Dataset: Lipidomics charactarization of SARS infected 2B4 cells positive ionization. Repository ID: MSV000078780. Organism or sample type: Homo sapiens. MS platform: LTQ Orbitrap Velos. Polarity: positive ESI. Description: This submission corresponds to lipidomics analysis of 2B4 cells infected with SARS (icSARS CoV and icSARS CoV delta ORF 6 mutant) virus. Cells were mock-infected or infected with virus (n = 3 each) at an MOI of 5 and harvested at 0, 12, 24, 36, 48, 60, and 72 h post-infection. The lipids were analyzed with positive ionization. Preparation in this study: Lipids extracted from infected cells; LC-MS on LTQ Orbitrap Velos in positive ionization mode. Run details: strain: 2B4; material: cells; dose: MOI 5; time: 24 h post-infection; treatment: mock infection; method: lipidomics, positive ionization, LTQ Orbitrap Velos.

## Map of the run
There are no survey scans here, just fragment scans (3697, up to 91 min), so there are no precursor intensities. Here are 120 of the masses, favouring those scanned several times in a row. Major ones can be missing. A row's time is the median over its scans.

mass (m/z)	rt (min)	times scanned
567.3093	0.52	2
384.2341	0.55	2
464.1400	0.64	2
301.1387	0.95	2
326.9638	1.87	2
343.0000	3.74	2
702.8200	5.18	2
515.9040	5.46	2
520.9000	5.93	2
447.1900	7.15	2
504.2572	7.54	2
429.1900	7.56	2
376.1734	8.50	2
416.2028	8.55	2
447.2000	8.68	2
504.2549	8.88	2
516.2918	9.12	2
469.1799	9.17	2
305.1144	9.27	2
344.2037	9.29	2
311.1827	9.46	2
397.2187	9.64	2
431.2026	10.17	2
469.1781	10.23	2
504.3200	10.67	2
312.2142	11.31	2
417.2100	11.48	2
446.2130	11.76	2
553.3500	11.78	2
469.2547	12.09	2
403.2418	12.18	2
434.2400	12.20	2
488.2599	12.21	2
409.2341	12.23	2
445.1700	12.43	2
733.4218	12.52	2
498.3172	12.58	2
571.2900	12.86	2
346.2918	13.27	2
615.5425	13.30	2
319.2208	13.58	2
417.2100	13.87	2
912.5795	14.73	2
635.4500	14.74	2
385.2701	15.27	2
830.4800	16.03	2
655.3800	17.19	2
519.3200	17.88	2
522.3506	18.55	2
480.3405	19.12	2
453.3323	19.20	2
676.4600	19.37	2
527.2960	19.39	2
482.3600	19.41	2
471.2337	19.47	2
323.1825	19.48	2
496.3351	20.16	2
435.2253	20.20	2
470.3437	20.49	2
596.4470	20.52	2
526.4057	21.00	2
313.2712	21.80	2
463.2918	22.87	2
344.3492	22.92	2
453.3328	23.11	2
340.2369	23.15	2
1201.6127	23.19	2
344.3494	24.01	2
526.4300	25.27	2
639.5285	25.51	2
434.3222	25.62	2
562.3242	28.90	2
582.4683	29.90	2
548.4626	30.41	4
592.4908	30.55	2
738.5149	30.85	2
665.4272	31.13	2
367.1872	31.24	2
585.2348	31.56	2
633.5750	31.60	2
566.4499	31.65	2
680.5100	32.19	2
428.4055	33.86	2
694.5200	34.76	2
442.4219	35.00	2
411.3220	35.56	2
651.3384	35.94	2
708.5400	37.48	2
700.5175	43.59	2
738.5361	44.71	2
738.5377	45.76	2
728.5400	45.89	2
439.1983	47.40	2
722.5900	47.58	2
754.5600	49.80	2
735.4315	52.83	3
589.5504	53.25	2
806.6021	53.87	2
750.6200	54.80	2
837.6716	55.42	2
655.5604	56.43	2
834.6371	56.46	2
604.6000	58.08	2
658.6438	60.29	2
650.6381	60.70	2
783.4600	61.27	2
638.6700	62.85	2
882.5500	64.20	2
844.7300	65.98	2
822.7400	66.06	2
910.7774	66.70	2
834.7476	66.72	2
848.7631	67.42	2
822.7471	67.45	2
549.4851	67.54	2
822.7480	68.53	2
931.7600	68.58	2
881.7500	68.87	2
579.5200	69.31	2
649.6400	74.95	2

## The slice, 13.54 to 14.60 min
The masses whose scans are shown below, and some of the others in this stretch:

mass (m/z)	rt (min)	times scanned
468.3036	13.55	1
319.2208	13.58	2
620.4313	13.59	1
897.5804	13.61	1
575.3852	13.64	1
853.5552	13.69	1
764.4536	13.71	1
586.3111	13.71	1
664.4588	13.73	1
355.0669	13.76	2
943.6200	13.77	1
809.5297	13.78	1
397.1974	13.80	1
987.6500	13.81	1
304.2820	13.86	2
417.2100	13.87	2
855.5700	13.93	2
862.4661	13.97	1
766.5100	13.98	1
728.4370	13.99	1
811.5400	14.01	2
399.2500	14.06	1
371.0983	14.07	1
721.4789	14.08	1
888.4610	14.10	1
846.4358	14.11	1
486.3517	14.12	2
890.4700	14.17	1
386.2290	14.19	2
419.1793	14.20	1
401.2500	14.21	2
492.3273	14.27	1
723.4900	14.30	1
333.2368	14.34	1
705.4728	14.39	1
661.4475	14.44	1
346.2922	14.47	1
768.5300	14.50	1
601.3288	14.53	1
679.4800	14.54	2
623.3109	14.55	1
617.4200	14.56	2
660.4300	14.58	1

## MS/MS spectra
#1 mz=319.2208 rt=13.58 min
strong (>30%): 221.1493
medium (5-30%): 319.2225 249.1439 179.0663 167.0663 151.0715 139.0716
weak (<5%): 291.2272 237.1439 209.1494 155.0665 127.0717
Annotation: Ranked ion formulas (unconfirmed): C18H32NaO3+, score 0.10. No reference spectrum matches.

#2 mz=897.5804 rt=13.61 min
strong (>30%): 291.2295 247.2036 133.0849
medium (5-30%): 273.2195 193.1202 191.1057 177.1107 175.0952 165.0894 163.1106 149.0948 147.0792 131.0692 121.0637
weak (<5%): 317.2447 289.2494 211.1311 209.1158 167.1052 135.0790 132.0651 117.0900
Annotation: Fragments with one fitting formula: 163.1106 C11H15O+, 149.0948 C10H13O+, 133.0849 C6H13O3+, 131.0692 C6H11O3+, 121.0637 C8H9O+. No formula scored well. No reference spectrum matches.

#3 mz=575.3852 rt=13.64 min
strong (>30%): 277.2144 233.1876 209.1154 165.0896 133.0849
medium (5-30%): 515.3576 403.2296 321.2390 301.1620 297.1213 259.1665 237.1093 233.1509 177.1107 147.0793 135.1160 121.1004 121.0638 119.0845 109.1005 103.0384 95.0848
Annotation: Ranked ion formulas (unconfirmed): C29H55N2O9+, score 0.66. The first would be C29H51NO9 as [M+NH4]+. Assuming C29H55N2O9+: fragment formulas: 403.2296 C20H35O8+, 321.2390 C20H33O3+, 301.1620 C15H25O6+, 297.1213 C17H17N2O3+, 277.2144 C18H29O2+, 259.1665 C17H23O2+, 237.1093 C13H17O4+, 233.1876 C16H25O+, 233.1509 C15H21O2+, 209.1154 C12H17O3+, 177.1107 C8H17O4+, 165.0896 C10H13O2+, 147.0793 C10H11O+, 135.1160 C10H15+, 133.0849 C6H13O3+, 121.1004 C9H13+, 121.0638 C8H9O+, 119.0845 C9H11+, 109.1005 C8H13+, 103.0384 C4H7O3+, 95.0848 C7H11+. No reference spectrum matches.

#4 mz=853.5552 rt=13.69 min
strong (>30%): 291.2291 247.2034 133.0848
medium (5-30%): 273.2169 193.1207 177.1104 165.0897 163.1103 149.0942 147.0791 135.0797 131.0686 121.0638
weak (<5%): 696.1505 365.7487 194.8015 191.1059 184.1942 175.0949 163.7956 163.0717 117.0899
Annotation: Fragments with one fitting formula: 135.0797 C9H11O+, 133.0848 C6H13O3+, 121.0638 C8H9O+. No formula scored well. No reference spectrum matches.

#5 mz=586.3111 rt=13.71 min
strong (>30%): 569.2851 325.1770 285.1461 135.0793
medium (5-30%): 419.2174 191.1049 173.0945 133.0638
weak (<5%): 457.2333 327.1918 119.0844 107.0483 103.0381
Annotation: [M+NH4]+ of C36H40O6; a weak lead is CC(C)(c1ccc(O)cc1)c1ccc(OCC(O)COc2ccc(C(C)(C)c3ccc(OCC4CO4)cc3)cc2)cc1 or something close to it. Estimated probability 0.50.
Candidates for C36H40O6 [M+NH4]+, with the chance of each: 0.22 CC(C)(c1ccc(O)cc1)c1ccc(OCC(O)COc2ccc(C(C)(C)c3ccc(OCC4CO4)cc3)cc2)cc1 | 0.22 CC1(C)c2ccc(cc2)OCC(O)COc2ccc(cc2)C(C)(C)c2ccc(cc2)OCC(O)COc2ccc1cc2 | 0.56 none of these
Fragment ions: 133.0638 C9H9O+ | 135.0793 C9H11O+ | 173.0945 C12H13O+ | 191.1049 C12H15O2+ | 285.1461 C18H21O3+ | 325.1770 C21H25O3+ | 419.2174 C27H31O4+ | 569.2851 C36H41O6+ (loss of NH3)

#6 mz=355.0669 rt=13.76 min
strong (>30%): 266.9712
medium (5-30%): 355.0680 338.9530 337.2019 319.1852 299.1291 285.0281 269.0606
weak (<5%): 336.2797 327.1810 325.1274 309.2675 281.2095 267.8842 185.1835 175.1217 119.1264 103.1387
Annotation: Reads as siloxane background ion. A better scan would help confirm this. Estimated probability 0.93.

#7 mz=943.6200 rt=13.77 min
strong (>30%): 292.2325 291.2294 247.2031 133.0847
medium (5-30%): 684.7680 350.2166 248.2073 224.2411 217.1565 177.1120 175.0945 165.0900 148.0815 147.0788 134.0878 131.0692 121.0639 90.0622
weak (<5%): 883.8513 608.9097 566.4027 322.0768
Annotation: Fragments with one fitting formula: 131.0692 C6H11O3+, 121.0639 C8H9O+. No formula scored well. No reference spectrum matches.

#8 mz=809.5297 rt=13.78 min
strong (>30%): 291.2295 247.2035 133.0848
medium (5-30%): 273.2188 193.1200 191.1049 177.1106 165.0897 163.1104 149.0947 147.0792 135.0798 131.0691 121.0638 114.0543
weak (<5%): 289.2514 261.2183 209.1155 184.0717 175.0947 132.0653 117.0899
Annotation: Fragments with one fitting formula: 163.1104 C11H15O+, 135.0798 C9H11O+, 133.0848 C6H13O3+, 131.0691 C6H11O3+, 121.0638 C8H9O+, 114.0543 C5H8NO2+. No formula scored well. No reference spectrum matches.

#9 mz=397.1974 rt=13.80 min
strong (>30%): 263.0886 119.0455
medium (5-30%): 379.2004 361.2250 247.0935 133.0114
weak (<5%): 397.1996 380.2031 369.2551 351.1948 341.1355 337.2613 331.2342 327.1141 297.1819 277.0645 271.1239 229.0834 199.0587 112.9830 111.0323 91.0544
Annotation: Ion formula C24H29O5+; adduct and structure open. A better scan would help confirm this. Much of the strong signal is not assigned to this ion.

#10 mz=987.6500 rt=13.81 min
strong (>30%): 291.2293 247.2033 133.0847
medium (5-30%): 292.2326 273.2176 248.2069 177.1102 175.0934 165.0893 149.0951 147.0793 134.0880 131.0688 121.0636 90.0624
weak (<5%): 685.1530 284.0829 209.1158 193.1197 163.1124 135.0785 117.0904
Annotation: Fragments with one fitting formula: 149.0951 C10H13O+, 133.0847 C6H13O3+. No formula scored well. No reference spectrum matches.

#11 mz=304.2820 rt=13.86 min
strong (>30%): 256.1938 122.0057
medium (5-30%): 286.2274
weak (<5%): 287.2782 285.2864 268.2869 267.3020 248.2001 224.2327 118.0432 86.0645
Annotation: Ion formula C17H38NO3+; adduct and structure open. A better scan would help confirm this. Much of the strong signal is not assigned to this ion.

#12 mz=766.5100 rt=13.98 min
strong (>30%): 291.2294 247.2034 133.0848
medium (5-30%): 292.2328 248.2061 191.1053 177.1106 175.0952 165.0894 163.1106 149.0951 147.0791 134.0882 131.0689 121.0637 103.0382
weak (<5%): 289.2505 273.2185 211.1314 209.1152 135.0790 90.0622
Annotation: Fragments with one fitting formula: 163.1106 C11H15O+, 149.0951 C10H13O+, 133.0848 C6H13O3+, 121.0637 C8H9O+, 103.0382 C4H7O3+. No formula scored well. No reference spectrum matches.

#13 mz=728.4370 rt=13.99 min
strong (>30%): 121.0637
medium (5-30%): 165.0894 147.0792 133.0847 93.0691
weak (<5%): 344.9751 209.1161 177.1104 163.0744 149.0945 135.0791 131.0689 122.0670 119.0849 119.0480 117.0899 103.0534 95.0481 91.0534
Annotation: [M+NH4]+ of C34H62O15; best candidate, uncertain: OCCOCCOCCOCCOCCOCCOCCOCCOCCOCCOCCOCCOCCOCCOc1ccccc1. Estimated probability 0.53.
Candidates for C34H62O15 [M+NH4]+, with the chance of each: 0.53 OCCOCCOCCOCCOCCOCCOCCOCCOCCOCCOCCOCCOCCOCCOc1ccccc1 | 0.47 none of these
Fragment ions: 93.0691 C7H9+ | 121.0637 C8H9O+ | 133.0847 C6H13O3+ | 147.0792 C10H11O+ | 165.0894 C10H13O2+

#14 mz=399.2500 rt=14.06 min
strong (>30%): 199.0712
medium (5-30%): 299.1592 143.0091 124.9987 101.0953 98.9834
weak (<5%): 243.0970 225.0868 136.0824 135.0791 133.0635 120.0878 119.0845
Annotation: [M+H]+ of C18H39O7P, probably Tri(butoxyethyl)phosphate, CCCCOCCOP(=O)(OCCOCCCC)OCCOCCCC. Estimated probability 0.77. Likely class: Organic phosphoric acids and derivatives.
Candidates for C18H39O7P [M+H]+, with the chance of each: 0.77 Tri(butoxyethyl)phosphate, CCCCOCCOP(=O)(OCCOCCCC)OCCOCCCC | 0.23 none of these
Fragment ions: 98.9834 H4O4P+ | 101.0953 C6H13O+ (piece *CCOCCCC) | 119.0845 C9H11+ | 124.9987 C2H6O4P+ | 143.0091 C2H8O5P+ | 199.0712 C6H16O5P+ | 299.1592 C12H28O6P+ (piece *OP(=O)(OCCOCCCC)OCCOCCCC)

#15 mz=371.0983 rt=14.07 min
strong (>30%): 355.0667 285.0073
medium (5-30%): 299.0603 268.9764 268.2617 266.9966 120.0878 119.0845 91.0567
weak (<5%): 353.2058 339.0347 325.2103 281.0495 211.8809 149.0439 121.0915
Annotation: Reads as siloxane background ion. A better scan would help confirm this. Estimated probability 0.93.

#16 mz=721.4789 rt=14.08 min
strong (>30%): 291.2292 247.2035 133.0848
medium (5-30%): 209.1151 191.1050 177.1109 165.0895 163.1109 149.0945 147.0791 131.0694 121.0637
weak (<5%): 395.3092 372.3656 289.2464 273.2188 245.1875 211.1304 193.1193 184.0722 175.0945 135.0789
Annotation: Likely formula C36H65NO12 ([M+NH4]+, ion C36H69N2O12+). Estimated probability 0.76.
Fragment ions: 121.0637 C8H9O+ | 131.0694 C6H11O3+ | 133.0848 C6H13O3+ | 135.0789 C9H11O+ | 147.0791 C10H11O+ | 149.0945 C10H13O+ | 163.1109 C11H15O+ | 165.0895 C10H13O2+ | 177.1109 C8H17O4+ | 191.1050 C12H15O2+ | 209.1151 C12H17O3+ | 247.2035 C17H27O+ | 291.2292 C19H31O2+

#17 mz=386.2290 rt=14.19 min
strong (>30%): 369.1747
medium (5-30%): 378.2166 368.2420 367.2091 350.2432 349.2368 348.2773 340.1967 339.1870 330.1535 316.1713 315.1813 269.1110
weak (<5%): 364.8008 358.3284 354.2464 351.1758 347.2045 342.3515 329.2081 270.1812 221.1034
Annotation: Tentative composition C23H32NO4+. A better scan would help confirm this. Much of the strong signal is not assigned to this ion.

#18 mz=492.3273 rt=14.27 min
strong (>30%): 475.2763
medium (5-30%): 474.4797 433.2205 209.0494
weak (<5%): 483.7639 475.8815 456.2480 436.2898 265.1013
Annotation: Ion formula C28H46NO6+; adduct and structure open. A better scan would help confirm this. Much of the strong signal is not assigned to this ion.

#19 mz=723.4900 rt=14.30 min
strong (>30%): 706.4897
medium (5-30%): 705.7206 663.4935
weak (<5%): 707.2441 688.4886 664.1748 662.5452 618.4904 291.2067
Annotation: Ranked ion formulas (unconfirmed): C41H72O8P+, score 0.50. The first would be C41H71O8P as [M+H]+. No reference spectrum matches.

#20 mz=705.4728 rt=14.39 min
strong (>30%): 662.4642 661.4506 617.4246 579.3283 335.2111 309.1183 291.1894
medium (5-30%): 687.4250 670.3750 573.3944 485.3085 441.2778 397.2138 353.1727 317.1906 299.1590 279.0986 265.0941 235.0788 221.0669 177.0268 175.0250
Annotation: Tentative composition C37H69O12+. A better scan would help confirm this.

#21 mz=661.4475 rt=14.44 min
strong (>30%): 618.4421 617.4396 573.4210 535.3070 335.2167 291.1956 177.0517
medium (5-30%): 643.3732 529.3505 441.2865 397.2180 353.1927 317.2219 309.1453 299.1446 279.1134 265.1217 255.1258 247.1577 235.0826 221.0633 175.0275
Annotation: Tentative composition C35H65O11+. A better scan would help confirm this.

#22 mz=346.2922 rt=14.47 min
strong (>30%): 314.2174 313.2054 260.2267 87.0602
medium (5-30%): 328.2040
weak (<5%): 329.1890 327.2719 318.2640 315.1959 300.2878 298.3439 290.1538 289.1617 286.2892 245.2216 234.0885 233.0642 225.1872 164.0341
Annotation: Tentative composition C19H40NO4+. A better scan would help confirm this. Much of the strong signal is not assigned to this ion.

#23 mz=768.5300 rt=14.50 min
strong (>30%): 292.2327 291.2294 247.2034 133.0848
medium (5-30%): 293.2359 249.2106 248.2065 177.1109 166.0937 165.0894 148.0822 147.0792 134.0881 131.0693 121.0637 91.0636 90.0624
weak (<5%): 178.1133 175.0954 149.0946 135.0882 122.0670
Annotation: Fragments with one fitting formula: 133.0848 C6H13O3+, 131.0693 C6H11O3+, 121.0637 C8H9O+. No formula scored well. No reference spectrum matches.

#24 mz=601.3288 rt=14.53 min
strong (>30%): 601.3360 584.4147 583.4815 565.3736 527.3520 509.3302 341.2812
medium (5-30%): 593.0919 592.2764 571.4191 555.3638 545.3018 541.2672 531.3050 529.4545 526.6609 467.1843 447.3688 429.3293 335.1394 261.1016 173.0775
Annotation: Tentative composition C27H54O12P+. A better scan would help confirm this. Much of the strong signal is not assigned to this ion.

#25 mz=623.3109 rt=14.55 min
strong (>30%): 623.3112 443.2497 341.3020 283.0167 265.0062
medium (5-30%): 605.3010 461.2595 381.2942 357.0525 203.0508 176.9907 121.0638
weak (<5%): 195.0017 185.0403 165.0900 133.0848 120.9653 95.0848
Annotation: Probably LPI 18:0, C27H53O12P, as [M+Na]+. Estimated probability 0.74.
Fragment ions: 121.0638 C8H9O+ | 176.9907 C3H7NaO5P+ | 203.0508 C6H12NaO6+ | 265.0062 C6H11NaO8P+ | 283.0167 C6H13NaO9P+ | 341.3020 C21H41O3+ | 357.0525 C9H19NaO11P+ | 381.2942 C21H42NaO4+ | 443.2497 C21H41NaO6P+ | 461.2595 C21H43NaO7P+ | 605.3010 C27H51NaO11P+ (loss of H2O) | 623.3112 precursor

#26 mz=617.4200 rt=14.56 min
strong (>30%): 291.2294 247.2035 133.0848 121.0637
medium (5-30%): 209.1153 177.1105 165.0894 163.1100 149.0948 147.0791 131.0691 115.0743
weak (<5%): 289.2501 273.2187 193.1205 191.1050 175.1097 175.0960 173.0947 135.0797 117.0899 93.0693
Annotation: Neutral formula C33H60O10 ([M+H]+); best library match Nonoxynol-9, SMILES CCCCCCCCCc1ccc(OCCOCCOCCOCCOCCOCCOCCOCCOCCO)cc1.
Fragment ions: 121.0637 C8H9O+ | 133.0848 C6H13O3+ (piece *CCOCCOCCO) | 147.0791 C10H11O+ | 149.0948 C10H13O+ | 165.0894 C10H13O2+ | 177.1105 C8H17O4+ (piece *CCOCCOCCOCCO) | 247.2035 C17H27O+ (piece *CCOc1ccc(CCCCCCCCC)cc1) | 273.2187 C19H29O+ | 291.2294 C19H31O2+ (piece *CCOCCOc1ccc(CCCCCCCCC)cc1)

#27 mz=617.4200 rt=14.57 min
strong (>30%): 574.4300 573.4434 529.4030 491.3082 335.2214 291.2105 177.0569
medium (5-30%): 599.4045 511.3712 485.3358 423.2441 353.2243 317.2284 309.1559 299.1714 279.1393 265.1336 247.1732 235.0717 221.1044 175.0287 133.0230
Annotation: Ion formula C33H61O10+; adduct and structure open. A better scan would help confirm this. Much of the strong signal is not assigned to this ion.

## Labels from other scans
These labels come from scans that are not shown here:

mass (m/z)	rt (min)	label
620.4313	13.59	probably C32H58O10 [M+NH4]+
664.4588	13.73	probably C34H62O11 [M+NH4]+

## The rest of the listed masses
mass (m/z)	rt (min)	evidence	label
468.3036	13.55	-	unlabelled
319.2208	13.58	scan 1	unlabelled
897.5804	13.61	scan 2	unlabelled
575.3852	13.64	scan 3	unlabelled
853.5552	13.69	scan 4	unlabelled
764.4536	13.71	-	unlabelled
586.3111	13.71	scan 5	tentatively CC(C)(c1ccc(O)cc1)c1ccc(OCC(O)COc2ccc(C(C)(C)c3ccc(OCC4CO4)cc3)cc2)cc1 or an isomer, C36H40O6 [M+NH4]+, usually a lab contaminant
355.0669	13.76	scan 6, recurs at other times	probably a siloxane background ion (perhaps background, or a peak's tail)
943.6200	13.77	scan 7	unlabelled
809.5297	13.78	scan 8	unlabelled
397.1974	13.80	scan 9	probably C24H29O5+ (the spectrum may be mixed)
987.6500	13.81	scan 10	unlabelled
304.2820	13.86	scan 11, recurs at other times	probably C17H38NO3+ (the spectrum may be mixed) (perhaps background, or a peak's tail)
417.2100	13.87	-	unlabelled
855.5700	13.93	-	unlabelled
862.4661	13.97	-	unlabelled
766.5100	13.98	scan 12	unlabelled
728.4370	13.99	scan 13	tentatively OCCOCCOCCOCCOCCOCCOCCOCCOCCOCCOCCOCCOCCOCCOc1ccccc1, C34H62O15 [M+NH4]+, usually a lab contaminant
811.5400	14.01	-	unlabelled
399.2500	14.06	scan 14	likely Tri(butoxyethyl)phosphate, C18H39O7P [M+H]+, usually a lab contaminant
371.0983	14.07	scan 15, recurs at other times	probably a siloxane background ion (perhaps background, or a peak's tail)
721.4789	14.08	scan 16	probably C36H65NO12 [M+NH4]+
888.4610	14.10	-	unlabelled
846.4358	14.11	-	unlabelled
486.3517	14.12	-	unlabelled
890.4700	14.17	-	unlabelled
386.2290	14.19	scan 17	tentatively C23H32NO4+ (the spectrum may be mixed)
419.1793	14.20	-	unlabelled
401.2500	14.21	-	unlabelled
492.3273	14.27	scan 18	probably C28H46NO6+ (the spectrum may be mixed)
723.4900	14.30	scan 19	unlabelled
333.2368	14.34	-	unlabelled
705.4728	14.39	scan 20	tentatively C37H69O12+
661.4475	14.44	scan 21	tentatively C35H65O11+
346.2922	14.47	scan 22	tentatively C19H40NO4+ (the spectrum may be mixed)
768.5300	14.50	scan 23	unlabelled
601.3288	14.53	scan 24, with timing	probably [M+H]+ of the molecule that gives 623.3109 (likely LPI 18:0)
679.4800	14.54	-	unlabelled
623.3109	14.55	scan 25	likely LPI 18:0, C27H53O12P [M+Na]+
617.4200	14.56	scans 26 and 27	putatively Nonoxynol-9, C33H60O10 [M+H]+, usually a lab contaminant
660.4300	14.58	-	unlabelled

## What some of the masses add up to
- At 14.55 min, 2 masses probably come from one molecule, likely LPI 18:0 (C27H53O12P): 623.3109 [M+Na]+ and 601.3288 [M+H]+.